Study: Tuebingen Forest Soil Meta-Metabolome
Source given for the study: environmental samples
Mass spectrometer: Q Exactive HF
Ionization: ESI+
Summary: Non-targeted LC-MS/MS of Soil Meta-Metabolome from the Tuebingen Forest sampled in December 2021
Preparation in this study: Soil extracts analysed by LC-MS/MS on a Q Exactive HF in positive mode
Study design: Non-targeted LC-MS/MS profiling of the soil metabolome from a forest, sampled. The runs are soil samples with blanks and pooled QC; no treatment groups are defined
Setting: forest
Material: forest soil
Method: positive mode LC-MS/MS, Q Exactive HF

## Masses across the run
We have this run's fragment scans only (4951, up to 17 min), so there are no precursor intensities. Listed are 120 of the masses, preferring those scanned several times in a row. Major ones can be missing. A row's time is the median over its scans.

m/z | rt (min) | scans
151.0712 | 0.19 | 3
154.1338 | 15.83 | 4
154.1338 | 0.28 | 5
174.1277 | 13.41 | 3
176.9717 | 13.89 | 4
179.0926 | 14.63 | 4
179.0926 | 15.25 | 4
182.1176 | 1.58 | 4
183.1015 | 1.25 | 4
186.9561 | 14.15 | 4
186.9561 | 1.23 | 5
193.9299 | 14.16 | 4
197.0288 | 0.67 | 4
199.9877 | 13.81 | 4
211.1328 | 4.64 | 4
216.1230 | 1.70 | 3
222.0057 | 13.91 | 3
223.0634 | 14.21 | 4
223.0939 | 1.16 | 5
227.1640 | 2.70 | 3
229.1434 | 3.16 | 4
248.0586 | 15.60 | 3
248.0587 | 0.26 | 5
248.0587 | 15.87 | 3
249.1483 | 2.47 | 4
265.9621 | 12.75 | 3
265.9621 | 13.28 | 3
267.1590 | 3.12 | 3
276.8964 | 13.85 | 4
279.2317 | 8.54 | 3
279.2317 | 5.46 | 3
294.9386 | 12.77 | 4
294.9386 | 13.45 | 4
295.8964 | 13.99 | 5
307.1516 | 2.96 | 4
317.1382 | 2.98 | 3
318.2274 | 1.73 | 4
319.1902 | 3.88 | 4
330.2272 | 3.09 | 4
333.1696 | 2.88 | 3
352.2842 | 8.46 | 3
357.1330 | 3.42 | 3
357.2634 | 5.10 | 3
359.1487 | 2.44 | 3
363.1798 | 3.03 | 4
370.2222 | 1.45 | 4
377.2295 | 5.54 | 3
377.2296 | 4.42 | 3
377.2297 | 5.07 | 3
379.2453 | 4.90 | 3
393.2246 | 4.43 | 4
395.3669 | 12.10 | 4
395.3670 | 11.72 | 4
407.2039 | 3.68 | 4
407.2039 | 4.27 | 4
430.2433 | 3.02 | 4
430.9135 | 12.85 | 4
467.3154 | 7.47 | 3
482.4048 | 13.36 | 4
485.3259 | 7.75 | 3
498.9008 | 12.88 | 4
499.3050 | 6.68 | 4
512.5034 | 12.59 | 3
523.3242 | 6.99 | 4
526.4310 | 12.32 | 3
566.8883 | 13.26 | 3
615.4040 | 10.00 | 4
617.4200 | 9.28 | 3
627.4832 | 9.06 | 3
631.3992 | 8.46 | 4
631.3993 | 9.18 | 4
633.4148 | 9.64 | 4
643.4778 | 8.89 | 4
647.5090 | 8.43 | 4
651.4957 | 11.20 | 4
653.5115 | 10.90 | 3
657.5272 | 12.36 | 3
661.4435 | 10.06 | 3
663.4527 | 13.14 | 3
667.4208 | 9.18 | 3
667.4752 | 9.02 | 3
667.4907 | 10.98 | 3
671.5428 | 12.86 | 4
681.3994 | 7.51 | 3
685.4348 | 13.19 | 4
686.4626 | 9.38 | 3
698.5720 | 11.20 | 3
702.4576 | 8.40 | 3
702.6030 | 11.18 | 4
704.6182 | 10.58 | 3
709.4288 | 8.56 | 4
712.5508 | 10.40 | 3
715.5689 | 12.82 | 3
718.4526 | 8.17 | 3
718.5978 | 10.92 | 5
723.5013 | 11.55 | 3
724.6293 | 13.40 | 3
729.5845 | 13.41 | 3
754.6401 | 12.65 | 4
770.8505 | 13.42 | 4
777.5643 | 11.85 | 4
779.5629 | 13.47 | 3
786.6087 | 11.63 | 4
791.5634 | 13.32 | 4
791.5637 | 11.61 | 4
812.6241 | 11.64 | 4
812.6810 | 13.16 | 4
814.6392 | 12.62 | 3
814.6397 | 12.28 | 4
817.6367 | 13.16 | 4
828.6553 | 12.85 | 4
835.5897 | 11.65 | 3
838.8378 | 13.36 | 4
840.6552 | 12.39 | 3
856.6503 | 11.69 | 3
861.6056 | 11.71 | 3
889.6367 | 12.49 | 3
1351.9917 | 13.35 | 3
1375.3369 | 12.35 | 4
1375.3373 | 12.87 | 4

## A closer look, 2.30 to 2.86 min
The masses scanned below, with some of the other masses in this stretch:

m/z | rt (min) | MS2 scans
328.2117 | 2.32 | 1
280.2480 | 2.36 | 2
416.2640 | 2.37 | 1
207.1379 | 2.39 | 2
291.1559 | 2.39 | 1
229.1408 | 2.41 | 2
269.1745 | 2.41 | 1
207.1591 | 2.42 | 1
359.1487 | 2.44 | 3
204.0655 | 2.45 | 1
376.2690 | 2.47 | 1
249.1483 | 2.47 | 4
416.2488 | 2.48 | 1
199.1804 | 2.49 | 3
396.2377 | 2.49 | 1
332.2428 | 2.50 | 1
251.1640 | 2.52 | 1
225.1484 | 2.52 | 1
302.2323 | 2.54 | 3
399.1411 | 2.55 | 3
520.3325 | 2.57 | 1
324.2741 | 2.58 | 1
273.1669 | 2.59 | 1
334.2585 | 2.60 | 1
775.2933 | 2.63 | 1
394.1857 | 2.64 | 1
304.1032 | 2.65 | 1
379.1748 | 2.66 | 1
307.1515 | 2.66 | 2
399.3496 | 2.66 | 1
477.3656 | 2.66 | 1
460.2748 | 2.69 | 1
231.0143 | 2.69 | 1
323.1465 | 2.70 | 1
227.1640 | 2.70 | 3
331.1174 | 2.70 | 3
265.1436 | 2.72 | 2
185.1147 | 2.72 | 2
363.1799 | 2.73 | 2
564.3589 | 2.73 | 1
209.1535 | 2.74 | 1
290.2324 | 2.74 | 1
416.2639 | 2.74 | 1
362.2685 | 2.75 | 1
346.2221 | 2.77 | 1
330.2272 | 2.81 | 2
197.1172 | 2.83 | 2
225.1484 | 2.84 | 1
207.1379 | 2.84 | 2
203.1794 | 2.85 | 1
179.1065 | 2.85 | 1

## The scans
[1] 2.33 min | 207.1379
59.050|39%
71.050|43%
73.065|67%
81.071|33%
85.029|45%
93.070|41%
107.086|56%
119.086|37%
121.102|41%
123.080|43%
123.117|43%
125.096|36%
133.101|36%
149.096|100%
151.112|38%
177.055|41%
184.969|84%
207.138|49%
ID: Ion formula C13H19O2+; adduct and structure open. Confidence 1.00.
Assigned peaks:
59.050 = C3H7O+ (loss of C10H12O)
71.050 = C4H7O+ (loss of C9H12O)
73.065 = C4H9O+ (loss of C9H10O)
81.071 = C6H9+ (loss of C7H10O2)
85.029 = C4H5O2+ (loss of C9H14)
93.070 = C7H9+ (loss of C6H10O2)
107.086 = C8H11+ (loss of C5H8O2)
119.086 = C9H11+ (loss of C4H8O2)
123.080 = C8H11O+ (loss of C5H8O)
125.096 = C8H13O+ (loss of C5H6O)
151.112 = C10H15O+ (loss of C3H4O)
207.138 = precursor

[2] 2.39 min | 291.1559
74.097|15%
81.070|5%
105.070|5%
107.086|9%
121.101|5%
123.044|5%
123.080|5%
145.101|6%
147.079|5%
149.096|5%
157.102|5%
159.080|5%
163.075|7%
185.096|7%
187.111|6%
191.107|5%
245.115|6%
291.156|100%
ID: Ion C15H24NaO4+, likely [M+Na]+ of C15H24O4; structure open. This ion alone may not settle the call. Confidence 0.86.
Assigned peaks:
81.070 = C6H9+
105.070 = C8H9+ (loss of C7H15NaO4)
107.086 = C8H11+ (loss of C7H13NaO4)
123.044 = C7H7O2+ (loss of C8H17NaO2)
123.080 = C8H11O+ (loss of C7H13NaO3)
159.080 = C11H11O+
163.075 = C10H11O2+
185.096 = C13H13O+
187.111 = C13H15O+
191.107 = C12H15O2+
245.115 = C13H18NaO3+ (loss of C2H6O)
291.156 = precursor

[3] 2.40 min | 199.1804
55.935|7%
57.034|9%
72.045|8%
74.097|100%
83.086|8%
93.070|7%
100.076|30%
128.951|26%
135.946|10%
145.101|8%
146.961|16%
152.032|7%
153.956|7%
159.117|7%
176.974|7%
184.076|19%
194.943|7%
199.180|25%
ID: Ion C11H23N2O+, likely [M+H]+ of C11H22N2O; structure open. Confidence 0.93.
Assigned peaks:
57.034 = C3H5O+ (loss of C8H18N2)
72.045 = C3H6NO+ (loss of C8H17N)
74.097 = C4H12N+ (loss of C7H11NO)
83.086 = C6H11+ (loss of C5H12N2O)
93.070 = C7H9+
100.076 = C5H10NO+ (loss of C6H13N)
199.180 = precursor
Structure candidates for C11H22N2O [M+H]+, most likely first:
0.45 3-cyclohexyl-1,1-diethylurea, CCN(CC)C(=O)NC1CCCCC1
0.55 not listed

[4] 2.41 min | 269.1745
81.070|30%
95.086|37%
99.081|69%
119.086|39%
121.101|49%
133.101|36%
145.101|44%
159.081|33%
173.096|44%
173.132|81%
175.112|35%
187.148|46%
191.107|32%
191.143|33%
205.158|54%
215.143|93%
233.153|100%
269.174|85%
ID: Ion C15H25O4+, likely [M+H]+ of C15H24O4; structure open. Confidence 0.91.
Assigned peaks:
81.070 = C6H9+ (loss of C9H16O4)
95.086 = C7H11+ (loss of C8H14O4)
99.081 = C6H11O+ (loss of C9H14O3)
119.086 = C9H11+ (loss of C6H14O4)
173.096 = C12H13O+
175.112 = C12H15O+
187.148 = C14H19+
191.107 = C12H15O2+
191.143 = C13H19O+ (loss of C2H6O3)
205.158 = C14H21O+ (loss of CH2O2 + H2O)
215.143 = C15H19O+ (loss of 3 H2O)
233.153 = C15H21O2+ (loss of 2 H2O)
269.174 = precursor

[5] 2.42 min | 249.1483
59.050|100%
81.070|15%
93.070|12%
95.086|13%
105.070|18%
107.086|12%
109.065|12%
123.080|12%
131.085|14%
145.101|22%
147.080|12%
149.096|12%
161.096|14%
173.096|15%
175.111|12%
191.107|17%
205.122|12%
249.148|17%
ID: Ion C15H21O3+, likely [M+H]+ of C15H20O3; structure open. Confidence 0.91.
Assigned peaks:
59.050 = C3H7O+ (loss of C12H14O2)
81.070 = C6H9+ (loss of C9H12O3)
93.070 = C7H9+ (loss of C8H12O3)
95.086 = C7H11+ (loss of C8H10O3)
105.070 = C8H9+ (loss of C7H12O3)
107.086 = C8H11+ (loss of C7H10O3)
109.065 = C7H9O+ (loss of C8H12O2)
123.080 = C8H11O+ (loss of C7H10O2)
147.080 = C10H11O+ (loss of C5H10O2)
161.096 = C11H13O+ (loss of C4H8O2)
173.096 = C12H13O+ (loss of C3H8O2)
175.111 = C12H15O+ (loss of C3H6O2)
191.107 = C12H15O2+ (loss of C3H6O)
205.122 = C13H17O2+ (loss of C2H4O)
249.148 = precursor

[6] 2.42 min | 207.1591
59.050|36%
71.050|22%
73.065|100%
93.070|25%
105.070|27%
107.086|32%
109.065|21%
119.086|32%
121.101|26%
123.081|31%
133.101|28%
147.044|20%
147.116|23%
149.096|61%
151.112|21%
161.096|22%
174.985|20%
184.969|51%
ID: Tentative composition C10H23O4+. Confidence 0.59.
Assigned peaks:
59.050 = C3H7O+ (loss of C7H16O3)
71.050 = C4H7O+
73.065 = C4H9O+ (loss of C6H14O3)
93.070 = C7H9+
105.070 = C8H9+
107.086 = C8H11+
109.065 = C7H9O+
119.086 = C9H11+
123.081 = C8H11O+
Structure candidates for C10H22O4 [M+H]+, most likely first:
0.14 COCC(C)OCC(C)OCC(C)O
0.04 2-[2-(2-methoxypropoxy)propoxy]propan-1-ol, COC(C)COC(C)COC(C)CO
0.82 not listed

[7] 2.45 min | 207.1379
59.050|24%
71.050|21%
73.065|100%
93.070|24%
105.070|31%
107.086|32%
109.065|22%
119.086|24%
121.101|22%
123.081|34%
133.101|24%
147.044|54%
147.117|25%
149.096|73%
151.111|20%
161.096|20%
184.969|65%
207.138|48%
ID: Ion C13H19O2+, likely [M+H]+ of C13H18O2; structure open. Confidence 0.79.
Assigned peaks:
59.050 = C3H7O+ (loss of C10H12O)
71.050 = C4H7O+ (loss of C9H12O)
73.065 = C4H9O+ (loss of C9H10O)
93.070 = C7H9+ (loss of C6H10O2)
105.070 = C8H9+ (loss of C5H10O2)
107.086 = C8H11+ (loss of C5H8O2)
109.065 = C7H9O+ (loss of C6H10O)
119.086 = C9H11+ (loss of C4H8O2)
123.081 = C8H11O+ (loss of C5H8O)
151.111 = C10H15O+ (loss of C3H4O)
161.096 = C11H13O+ (loss of C2H6O)
207.138 = precursor

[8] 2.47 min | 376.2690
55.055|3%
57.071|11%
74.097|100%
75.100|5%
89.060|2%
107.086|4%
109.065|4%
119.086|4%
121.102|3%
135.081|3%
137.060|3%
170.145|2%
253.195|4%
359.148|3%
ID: Tentative composition C19H38NO6+. Confidence 0.77.
Assigned peaks:
57.071 = C4H9+
74.097 = C4H12N+
107.086 = C8H11+

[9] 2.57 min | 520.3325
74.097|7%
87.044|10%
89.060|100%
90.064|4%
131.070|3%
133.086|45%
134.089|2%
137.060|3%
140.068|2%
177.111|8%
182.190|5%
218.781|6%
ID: Ion formula C22H50NO12+; adduct and structure open. Confidence 0.98. Class: Organooxygen compounds.
Assigned peaks:
87.044 = C4H7O2+
89.060 = C4H9O2+
177.111 = C8H17O4+
182.190 = C12H24N+

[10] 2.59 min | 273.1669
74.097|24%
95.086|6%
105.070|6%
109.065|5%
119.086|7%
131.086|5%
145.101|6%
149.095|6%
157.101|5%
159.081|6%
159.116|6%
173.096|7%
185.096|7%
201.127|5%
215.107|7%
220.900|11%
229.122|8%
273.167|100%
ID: Ion formula C12H26NaO5+; adduct and structure open. This ion alone may not settle the call.

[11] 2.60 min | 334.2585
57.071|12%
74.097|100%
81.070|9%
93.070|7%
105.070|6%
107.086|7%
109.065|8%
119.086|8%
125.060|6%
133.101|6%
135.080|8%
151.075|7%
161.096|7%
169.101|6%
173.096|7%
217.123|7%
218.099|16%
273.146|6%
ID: Tentative composition C17H36NO5+. Confidence 0.57.
Assigned peaks:
57.071 = C4H9+
74.097 = C4H12N+
81.070 = C6H9+
93.070 = C7H9+
105.070 = C8H9+
107.086 = C8H11+
109.065 = C7H9O+
119.086 = C9H11+
125.060 = C7H9O2+
135.080 = C9H11O+
151.075 = C9H11O2+
161.096 = C11H13O+
169.101 = C13H13+
173.096 = C12H13O+

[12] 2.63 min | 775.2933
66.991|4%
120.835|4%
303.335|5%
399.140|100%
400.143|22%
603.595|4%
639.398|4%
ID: Tentative composition C40H48NaO14+.

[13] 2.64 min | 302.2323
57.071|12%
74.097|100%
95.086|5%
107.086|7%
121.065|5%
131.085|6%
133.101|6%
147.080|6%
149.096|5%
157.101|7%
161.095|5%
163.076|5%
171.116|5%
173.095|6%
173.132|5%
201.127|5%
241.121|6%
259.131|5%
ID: Tentative composition C16H32NO4+. Confidence 0.79.
Assigned peaks:
57.071 = C4H9+
74.097 = C4H12N+
95.086 = C7H11+
107.086 = C8H11+
121.065 = C8H9O+
147.080 = C10H11O+
163.076 = C10H11O2+

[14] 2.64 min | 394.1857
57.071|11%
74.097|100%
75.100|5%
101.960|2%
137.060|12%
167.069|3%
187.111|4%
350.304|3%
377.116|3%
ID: Tentative composition C20H28NO7+. Confidence 0.74.
Assigned peaks:
57.071 = C4H9+
137.060 = C8H9O2+
187.111 = C13H15O+

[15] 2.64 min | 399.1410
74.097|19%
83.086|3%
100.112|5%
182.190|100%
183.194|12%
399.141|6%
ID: Tentative composition C20H24NaO7+. This ion alone may not settle the call. Some main peaks are unassigned, so the spectrum may be mixed.

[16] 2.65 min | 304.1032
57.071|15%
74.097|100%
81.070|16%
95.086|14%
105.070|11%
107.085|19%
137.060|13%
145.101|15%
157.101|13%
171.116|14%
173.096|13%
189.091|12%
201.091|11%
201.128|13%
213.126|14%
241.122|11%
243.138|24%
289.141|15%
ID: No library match. Tentative formulas, best first: C13H22NO3S2+, score 0.15. Small ions: 137.060 C8H9O2+, 95.086 C7H11+, 81.070 C6H9+, 74.097 C4H12N+.

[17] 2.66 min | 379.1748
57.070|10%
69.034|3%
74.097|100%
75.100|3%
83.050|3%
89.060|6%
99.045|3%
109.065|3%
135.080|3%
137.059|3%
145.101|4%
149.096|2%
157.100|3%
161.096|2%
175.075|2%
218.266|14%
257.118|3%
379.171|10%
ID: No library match. No formula scored well. Small ions: 89.060 C4H9O2+, 74.097 C4H12N+.

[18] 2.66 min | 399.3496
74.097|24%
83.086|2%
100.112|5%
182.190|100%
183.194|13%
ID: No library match. No formula scored well. Small ions: 100.112 C6H14N+, 74.097 C4H12N+.

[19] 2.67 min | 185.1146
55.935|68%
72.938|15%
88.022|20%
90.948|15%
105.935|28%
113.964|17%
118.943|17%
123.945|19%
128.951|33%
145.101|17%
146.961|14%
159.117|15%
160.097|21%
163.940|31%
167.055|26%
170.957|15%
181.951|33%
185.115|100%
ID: Reads as inorganic or metal-containing ion. This scan alone may not settle the call. Confidence 0.78.

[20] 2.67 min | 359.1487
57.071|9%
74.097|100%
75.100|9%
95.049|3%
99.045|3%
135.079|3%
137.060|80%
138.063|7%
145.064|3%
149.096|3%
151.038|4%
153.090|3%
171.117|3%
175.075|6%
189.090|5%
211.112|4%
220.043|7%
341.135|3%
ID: Ion formula C20H23O6+; adduct and structure open. Some main peaks are unassigned, so the spectrum may be mixed.

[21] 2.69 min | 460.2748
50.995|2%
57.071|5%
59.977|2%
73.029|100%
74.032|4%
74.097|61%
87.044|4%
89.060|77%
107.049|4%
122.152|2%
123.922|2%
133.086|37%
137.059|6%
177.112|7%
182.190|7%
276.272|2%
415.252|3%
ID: Ion formula C19H42NO11+; adduct and structure open. This scan alone may not settle the call. Confidence 0.95.
Assigned peaks:
57.071 = C4H9+
73.029 = C3H5O2+
89.060 = C4H9O2+
137.059 = C8H9O2+
177.112 = C8H17O4+
182.190 = C12H24N+

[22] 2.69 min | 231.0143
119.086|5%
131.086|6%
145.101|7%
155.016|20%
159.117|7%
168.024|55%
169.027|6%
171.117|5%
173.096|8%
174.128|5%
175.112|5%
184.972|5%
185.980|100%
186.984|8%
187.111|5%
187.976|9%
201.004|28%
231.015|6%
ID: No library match. Tentative formulas, best first: C9H11O3S2+, score 0.85. The first would be C9H10O3S2 as [M+H]+. Under C9H11O3S2+: fragment formulas: 201.004 C8H9O2S2+, 184.972 C7H5O2S2+, 155.016 C7H7O2S+, 119.086 C9H11+. Mass differences fit CH2O to 201.004.

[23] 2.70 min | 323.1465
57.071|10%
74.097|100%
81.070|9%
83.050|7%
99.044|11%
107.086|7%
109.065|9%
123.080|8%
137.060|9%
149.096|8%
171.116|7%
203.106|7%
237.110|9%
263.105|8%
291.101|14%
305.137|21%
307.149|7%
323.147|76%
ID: Tentative composition C15H24NaO6+. The call may need more than this one scan.

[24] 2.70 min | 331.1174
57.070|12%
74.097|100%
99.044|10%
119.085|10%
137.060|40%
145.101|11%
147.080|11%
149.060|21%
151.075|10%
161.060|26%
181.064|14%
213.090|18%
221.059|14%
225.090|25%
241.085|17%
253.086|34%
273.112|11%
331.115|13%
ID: Ion C18H19O6+, likely [M+H]+ of C18H18O6; structure open. Confidence 0.75.
Assigned peaks:
57.070 = C4H9+
99.044 = C5H7O2+
119.085 = C9H11+
137.060 = C8H9O2+ (loss of C10H10O4)
147.080 = C10H11O+ (loss of C8H8O5)
149.060 = C9H9O2+ (loss of C9H10O4)
151.075 = C9H11O2+ (loss of C9H8O4)
161.060 = C10H9O2+ (loss of C8H10O4)
221.059 = C15H9O2+
225.090 = C15H13O2+ (loss of C3H6O4)
241.085 = C15H13O3+ (loss of C3H6O3)
253.086 = C16H13O3+ (loss of C2H6O3)
273.112 = C16H17O4+ (loss of C2H2O2)
331.115 = precursor

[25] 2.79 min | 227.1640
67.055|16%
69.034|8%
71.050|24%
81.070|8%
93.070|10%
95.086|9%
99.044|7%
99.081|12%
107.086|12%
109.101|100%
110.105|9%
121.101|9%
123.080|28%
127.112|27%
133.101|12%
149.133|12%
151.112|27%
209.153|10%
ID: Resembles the [M+H]+ spectrum of 6-[(2Z)-pent-2-en-1-yl]oxan-2-one (CCC=CCC1CCCC(=O)O1, m/z 169.1223); the precursor differs by +C3H6O. Ion C13H23O3+, neutral C13H22O3. The link is tentative.
Assigned peaks:
67.055 = C5H7+ (loss of C8H16O3)
69.034 = C4H5O+ (loss of C9H18O2)
71.050 = C4H7O+ (loss of C9H16O2)
81.070 = C6H9+ (loss of C7H14O3)
93.070 = C7H9+ (loss of C6H14O3)
95.086 = C7H11+ (loss of C6H12O3)
99.044 = C5H7O2+ (loss of C8H16O)
107.086 = C8H11+ (loss of C5H12O3)
109.101 = C8H13+ (loss of C5H10O3)
123.080 = C8H11O+ (loss of C5H12O2)
127.112 = C8H15O+ (loss of C5H8O2)
151.112 = C10H15O+ (loss of C3H8O2)

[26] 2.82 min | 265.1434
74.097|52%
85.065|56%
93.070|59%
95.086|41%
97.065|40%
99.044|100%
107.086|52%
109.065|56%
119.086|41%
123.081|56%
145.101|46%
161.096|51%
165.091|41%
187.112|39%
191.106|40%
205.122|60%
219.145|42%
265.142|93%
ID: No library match. No formula scored well. Mass differences fit C2H4O2 to 205.122, C6H10O4 to 119.086. Small ions: 161.096 C11H13O+, 123.081 C8H11O+, 119.086 C9H11+, 109.065 C7H9O+, 107.086 C8H11+, 99.044 C5H7O2+, 97.065 C6H9O+, 95.086 C7H11+, 93.070 C7H9+, 85.065 C5H9O+, 74.097 C4H12N+.

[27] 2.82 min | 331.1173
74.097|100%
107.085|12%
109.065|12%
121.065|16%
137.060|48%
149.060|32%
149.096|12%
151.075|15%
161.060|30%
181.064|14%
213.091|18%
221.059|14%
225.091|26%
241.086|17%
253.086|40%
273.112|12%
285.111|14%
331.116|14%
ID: Ion C18H19O6+, likely [M+H]+ of C18H18O6; structure open. Confidence 0.76.
Assigned peaks:
107.085 = C8H11+
109.065 = C7H9O+
121.065 = C8H9O+
137.060 = C8H9O2+ (loss of C10H10O4)
149.060 = C9H9O2+ (loss of C9H10O4)
151.075 = C9H11O2+ (loss of C9H8O4)
161.060 = C10H9O2+ (loss of C8H10O4)
181.064 = C13H9O+ (loss of C5H10O5)
213.091 = C14H13O2+ (loss of C4H6O4)
221.059 = C15H9O2+
225.091 = C15H13O2+ (loss of C3H6O4)
241.086 = C15H13O3+ (loss of C3H6O3)
253.086 = C16H13O3+ (loss of C2H6O3)
273.112 = C16H17O4+ (loss of C2H2O2)
331.116 = precursor

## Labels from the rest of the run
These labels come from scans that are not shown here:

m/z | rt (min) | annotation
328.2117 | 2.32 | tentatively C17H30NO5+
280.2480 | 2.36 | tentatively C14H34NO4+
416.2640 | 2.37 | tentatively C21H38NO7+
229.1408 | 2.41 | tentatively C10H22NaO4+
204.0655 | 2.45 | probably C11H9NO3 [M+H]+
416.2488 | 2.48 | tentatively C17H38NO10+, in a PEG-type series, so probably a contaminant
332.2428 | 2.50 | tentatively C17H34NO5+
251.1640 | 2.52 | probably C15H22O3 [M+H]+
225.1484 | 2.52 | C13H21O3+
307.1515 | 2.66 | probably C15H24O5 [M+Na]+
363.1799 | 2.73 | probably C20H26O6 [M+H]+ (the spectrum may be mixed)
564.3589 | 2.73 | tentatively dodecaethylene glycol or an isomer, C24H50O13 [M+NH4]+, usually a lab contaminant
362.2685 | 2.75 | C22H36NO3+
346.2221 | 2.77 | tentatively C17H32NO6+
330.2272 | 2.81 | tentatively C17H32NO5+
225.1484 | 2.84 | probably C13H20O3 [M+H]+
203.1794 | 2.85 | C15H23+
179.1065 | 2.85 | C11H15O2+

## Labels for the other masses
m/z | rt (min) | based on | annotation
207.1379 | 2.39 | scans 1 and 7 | probably C13H18O2 [M+H]+
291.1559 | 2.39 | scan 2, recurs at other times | probably C15H24O4 [M+Na]+ (perhaps background, or a peak's tail)
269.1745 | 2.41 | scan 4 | probably C15H24O4 [M+H]+
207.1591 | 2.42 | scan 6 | tentatively C10H23O4+
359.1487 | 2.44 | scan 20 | probably C20H23O6+ (the spectrum may be mixed)
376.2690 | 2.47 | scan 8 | tentatively C19H38NO6+
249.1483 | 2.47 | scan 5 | probably C15H20O3 [M+H]+
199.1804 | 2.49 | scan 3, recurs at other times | probably C11H22N2O [M+H]+ (perhaps background, or a peak's tail)
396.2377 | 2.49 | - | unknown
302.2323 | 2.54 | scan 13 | tentatively C16H32NO4+
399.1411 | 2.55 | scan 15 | tentatively C20H24NaO7+ (the spectrum may be mixed)
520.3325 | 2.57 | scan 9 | C22H50NO12+
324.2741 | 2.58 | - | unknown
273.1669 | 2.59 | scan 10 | probably C12H26NaO5+
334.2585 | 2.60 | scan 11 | tentatively C17H36NO5+
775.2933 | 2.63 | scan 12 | tentatively C40H48NaO14+
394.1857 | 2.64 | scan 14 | tentatively C20H28NO7+
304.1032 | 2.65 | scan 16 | unknown
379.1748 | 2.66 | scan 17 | unknown
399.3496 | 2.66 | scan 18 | unknown
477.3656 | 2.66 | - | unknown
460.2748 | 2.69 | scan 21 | probably C19H42NO11+, in a PEG-type series, so probably a contaminant
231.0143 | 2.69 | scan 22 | unknown
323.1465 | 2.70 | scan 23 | tentatively C15H24NaO6+
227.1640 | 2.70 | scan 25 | probably C13H22O3 [M+H]+
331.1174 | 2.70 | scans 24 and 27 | probably C18H18O6 [M+H]+
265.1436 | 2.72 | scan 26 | unknown
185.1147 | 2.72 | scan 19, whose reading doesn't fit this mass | unknown
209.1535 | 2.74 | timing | probably [M+H-H2O]+ of the molecule that gives 227.1640 (C13H22O3)
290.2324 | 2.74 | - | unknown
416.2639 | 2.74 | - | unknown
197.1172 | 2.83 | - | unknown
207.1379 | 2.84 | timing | probably [M+H-H2O]+ of the molecule that gives 225.1484 (C13H20O3)

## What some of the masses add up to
- At 2.70 min, 2 masses probably come from one molecule, C13H22O3: 227.1640 [M+H]+ and 209.1535 [M+H-H2O]+.
- At 2.84 min, 2 masses probably come from one molecule, C13H20O3: 225.1484 [M+H]+ and 207.1379 [M+H-H2O]+.